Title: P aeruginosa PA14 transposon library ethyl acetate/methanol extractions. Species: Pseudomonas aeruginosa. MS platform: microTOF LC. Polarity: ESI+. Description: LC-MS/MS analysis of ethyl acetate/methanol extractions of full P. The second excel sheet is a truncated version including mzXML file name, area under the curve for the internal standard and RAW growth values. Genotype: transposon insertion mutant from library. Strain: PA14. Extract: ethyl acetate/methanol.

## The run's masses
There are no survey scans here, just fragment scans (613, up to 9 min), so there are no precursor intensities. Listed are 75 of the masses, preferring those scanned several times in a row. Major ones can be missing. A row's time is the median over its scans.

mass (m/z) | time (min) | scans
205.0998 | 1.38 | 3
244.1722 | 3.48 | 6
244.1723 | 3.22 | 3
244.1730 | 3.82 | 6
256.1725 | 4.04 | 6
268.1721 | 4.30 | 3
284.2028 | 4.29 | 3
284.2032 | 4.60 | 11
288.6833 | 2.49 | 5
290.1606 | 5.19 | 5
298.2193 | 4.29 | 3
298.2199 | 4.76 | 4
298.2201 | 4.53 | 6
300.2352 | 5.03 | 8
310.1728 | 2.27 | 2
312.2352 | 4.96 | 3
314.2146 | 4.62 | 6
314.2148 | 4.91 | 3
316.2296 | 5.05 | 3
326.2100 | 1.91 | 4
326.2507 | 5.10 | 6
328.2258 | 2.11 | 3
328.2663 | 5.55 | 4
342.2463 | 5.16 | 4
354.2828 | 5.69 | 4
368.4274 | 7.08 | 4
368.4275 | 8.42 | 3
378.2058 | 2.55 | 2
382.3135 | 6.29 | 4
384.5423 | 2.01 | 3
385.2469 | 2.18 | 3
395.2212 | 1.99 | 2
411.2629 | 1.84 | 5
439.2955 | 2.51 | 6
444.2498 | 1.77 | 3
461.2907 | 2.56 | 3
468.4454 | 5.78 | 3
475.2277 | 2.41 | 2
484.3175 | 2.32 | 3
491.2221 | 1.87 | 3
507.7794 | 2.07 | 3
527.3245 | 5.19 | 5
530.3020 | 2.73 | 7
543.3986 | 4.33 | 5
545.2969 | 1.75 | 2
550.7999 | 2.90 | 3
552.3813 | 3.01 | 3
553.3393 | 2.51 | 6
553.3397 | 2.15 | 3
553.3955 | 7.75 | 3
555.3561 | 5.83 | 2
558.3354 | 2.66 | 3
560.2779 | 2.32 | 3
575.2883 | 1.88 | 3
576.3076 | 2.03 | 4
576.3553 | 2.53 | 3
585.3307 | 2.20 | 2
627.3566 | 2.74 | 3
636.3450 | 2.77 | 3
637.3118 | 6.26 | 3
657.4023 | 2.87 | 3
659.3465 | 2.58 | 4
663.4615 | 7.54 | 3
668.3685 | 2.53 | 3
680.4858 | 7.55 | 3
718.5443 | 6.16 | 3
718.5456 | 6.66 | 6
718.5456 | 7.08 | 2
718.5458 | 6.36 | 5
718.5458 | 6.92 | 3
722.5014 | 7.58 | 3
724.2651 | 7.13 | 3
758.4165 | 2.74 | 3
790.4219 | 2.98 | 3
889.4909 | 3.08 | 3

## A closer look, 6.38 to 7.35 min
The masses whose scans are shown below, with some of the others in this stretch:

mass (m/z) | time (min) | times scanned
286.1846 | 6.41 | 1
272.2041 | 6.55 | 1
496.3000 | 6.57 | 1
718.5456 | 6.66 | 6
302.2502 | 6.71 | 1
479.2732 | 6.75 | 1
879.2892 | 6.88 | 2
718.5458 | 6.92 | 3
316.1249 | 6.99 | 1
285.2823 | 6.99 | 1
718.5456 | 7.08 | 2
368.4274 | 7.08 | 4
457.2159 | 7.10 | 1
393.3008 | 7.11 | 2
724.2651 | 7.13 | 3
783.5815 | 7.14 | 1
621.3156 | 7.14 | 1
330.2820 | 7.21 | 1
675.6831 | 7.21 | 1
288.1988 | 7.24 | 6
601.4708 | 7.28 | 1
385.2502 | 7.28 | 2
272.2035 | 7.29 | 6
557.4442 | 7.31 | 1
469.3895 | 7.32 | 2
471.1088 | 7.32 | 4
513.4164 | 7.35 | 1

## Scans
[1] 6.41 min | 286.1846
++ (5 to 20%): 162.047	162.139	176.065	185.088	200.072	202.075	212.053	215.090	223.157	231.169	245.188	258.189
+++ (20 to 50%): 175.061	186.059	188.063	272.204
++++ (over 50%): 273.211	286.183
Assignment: Reads as calcium adduct ion (CaC17H28N+). This scan alone may not settle the call.

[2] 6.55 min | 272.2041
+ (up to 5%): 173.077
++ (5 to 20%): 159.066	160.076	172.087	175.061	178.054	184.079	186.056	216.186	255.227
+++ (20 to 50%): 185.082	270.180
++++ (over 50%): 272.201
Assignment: Best ion formula, uncertain: C18H26NO+. This scan alone may not settle the call.

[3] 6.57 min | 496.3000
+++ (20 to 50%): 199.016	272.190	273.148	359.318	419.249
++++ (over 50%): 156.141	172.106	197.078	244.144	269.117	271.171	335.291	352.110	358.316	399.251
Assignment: Best ion formula, uncertain: C28H44NNaO3P+. This ion alone may not settle the call.

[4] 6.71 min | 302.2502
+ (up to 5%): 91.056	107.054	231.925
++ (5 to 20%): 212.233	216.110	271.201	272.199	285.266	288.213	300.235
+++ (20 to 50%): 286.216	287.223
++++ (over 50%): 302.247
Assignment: Best ion formula, uncertain: C20H32NO+.
Peak formulas, by exact mass:
302.247 = C20H32NO+ precursor
286.216 = C19H28NO+ loss of CH4
272.199 = C18H26NO+ loss of C2H6
91.056 = C7H7+

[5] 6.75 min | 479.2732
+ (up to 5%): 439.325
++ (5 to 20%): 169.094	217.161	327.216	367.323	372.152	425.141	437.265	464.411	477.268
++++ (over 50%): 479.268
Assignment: Best ion formula, uncertain: C28H41NaO3P+. This ion alone may not settle the call.

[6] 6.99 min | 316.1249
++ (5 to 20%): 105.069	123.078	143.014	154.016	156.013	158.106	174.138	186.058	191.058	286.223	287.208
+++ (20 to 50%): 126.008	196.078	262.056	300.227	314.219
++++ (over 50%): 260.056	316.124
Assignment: Best ion formula, uncertain: C17H19ClN3O+. This scan alone may not settle the call.

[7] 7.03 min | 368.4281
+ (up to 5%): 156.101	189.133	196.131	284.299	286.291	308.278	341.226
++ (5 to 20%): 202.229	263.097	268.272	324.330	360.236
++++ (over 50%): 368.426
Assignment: Best ion formula, uncertain: C25H54N+. This scan alone may not settle the call.

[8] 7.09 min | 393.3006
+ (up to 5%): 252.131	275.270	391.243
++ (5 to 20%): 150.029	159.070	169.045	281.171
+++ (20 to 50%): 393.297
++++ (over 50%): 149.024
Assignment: C22H42NaO4+; most likely C22H42O4 as [M+Na]+. No structure assigned.

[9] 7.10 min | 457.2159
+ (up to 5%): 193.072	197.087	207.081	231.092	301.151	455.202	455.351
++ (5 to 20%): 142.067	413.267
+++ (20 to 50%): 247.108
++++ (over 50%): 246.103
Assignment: [M+H]+ of C29H24N6; best candidate, uncertain: Sudan Black B, CC1(C)Nc2cccc3c(N=Nc4ccc(N=Nc5ccccc5)c5ccccc45)ccc(c23)N1.
Structure candidates for C29H24N6 [M+H]+, most likely first:
Sudan Black B, CC1(C)Nc2cccc3c(N=Nc4ccc(N=Nc5ccccc5)c5ccccc45)ccc(c23)N1, p=63%
CC1(C)Nc2cccc3ccc(N=Nc4ccc(N=Nc5ccccc5)c5ccccc45)c(c23)N1, p=8%
not listed, p=29%
Peak formulas, by exact mass:
246.103 = C16H12N3+
142.067 = C10H8N+

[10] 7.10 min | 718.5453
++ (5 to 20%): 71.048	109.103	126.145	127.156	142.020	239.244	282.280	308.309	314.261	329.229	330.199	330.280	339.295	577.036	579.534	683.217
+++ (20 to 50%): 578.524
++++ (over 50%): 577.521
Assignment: C39H77NO8P+; most likely C39H76NO8P as [M+H]+. No structure assigned. Class: Glycerophospholipids.
Peak formulas, by exact mass:
579.534 = C37H71O4+
577.521 = C37H69O4+
330.280 = C22H36NO+
282.280 = C18H36NO+
109.103 = C8H13+
71.048 = C4H7O+

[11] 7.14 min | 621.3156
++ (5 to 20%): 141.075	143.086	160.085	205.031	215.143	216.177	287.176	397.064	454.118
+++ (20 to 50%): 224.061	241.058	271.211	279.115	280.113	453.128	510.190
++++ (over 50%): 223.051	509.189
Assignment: C33H51O7P2+; most likely C33H50O7P2 as [M+H]+. No structure assigned. This scan alone may not settle the call.
Structure candidates for C33H50O7P2 [M+H]+, most likely first:
CC(C)(C)c1ccc(OP2OCC3(CO2)COP(=O)(Oc2ccc(C(C)(C)C)cc2C(C)(C)C)OC3)c(C(C)(C)C)c1, p=11%
not listed, p=89%
Peak formulas, by exact mass:
509.189 = C25H35O7P2+
397.064 = C17H19O7P2+
215.143 = C15H19O+
143.086 = C11H11+

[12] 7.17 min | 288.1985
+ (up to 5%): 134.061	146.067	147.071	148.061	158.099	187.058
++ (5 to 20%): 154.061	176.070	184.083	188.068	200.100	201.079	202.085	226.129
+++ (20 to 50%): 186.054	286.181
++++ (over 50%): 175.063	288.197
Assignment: Composition C18H26NO2+; not identified further.

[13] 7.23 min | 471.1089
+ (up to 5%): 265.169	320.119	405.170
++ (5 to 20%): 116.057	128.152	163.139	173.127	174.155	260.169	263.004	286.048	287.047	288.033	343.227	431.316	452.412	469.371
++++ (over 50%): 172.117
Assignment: Composition C26H16N4NaO4+; not identified further. This ion alone may not settle the call.

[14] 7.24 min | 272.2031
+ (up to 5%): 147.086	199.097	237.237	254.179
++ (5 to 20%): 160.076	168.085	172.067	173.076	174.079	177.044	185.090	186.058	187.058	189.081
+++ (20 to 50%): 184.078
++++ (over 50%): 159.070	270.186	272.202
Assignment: Composition C18H26NO+; not identified further.

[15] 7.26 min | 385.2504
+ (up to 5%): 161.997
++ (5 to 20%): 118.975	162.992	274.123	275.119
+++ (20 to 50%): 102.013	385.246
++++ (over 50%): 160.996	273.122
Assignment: C19H37N4S2+; most likely C19H36N4S2 as [M+H]+. No structure assigned.
Structure candidates for C19H36N4S2 [M+H]+, most likely first:
6-(dioctylamino)-1H-1,3,5-triazine-2,4-dithione, CCCCCCCCN(CCCCCCCC)c1nc(=S)[nH]c(=S)[nH]1, p=10%
6-[bis(2-ethylhexyl)amino]-1H-1,3,5-triazine-2,4-dithione, CCCCC(CC)CN(CC(CC)CCCC)c1nc(=S)[nH]c(=S)[nH]1, p=6%
not listed, p=84%
Peak formulas, by exact mass:
385.246 = C19H37N4S2+ precursor
273.122 = C11H21N4S2+

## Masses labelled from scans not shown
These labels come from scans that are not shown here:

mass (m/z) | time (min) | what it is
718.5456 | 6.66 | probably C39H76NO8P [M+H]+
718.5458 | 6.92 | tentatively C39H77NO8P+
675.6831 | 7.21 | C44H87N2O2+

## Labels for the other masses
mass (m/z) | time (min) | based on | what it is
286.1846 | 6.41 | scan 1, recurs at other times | probably a calcium adduct ion (perhaps background, or a peak's tail)
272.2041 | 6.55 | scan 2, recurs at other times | tentatively C18H26NO+ (perhaps background, or a peak's tail)
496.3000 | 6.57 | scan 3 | tentatively C28H44NNaO3P+
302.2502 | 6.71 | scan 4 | tentatively C20H32NO+
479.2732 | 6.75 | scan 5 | tentatively C28H41NaO3P+
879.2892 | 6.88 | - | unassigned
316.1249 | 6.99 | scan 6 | tentatively C17H19ClN3O+
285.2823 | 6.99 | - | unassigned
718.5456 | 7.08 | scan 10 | probably C39H76NO8P [M+H]+
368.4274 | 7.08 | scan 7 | tentatively C25H54N+
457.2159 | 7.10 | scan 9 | tentatively Sudan Black B, C29H24N6 [M+H]+, usually a lab contaminant
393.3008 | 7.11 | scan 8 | probably C22H42O4 [M+Na]+
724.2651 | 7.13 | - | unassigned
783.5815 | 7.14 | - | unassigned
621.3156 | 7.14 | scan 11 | probably C33H50O7P2 [M+H]+
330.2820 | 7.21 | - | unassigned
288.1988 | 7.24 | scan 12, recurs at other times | probably C18H26NO2+ (perhaps background, or a peak's tail)
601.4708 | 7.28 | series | probably a PEG-type polymer or detergent, in a series 44.026 Da apart in neutral mass
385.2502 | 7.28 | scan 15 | probably C19H36N4S2 [M+H]+
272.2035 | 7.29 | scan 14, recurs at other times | probably C18H26NO+ (perhaps background, or a peak's tail)
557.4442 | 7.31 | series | probably a PEG-type polymer or detergent, in a series 44.026 Da apart in neutral mass
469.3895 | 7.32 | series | probably a PEG-type polymer or detergent, in a series 44.026 Da apart in neutral mass
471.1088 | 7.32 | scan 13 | probably C26H16N4NaO4+
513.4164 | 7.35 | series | probably a PEG-type polymer or detergent, in a series 44.026 Da apart in neutral mass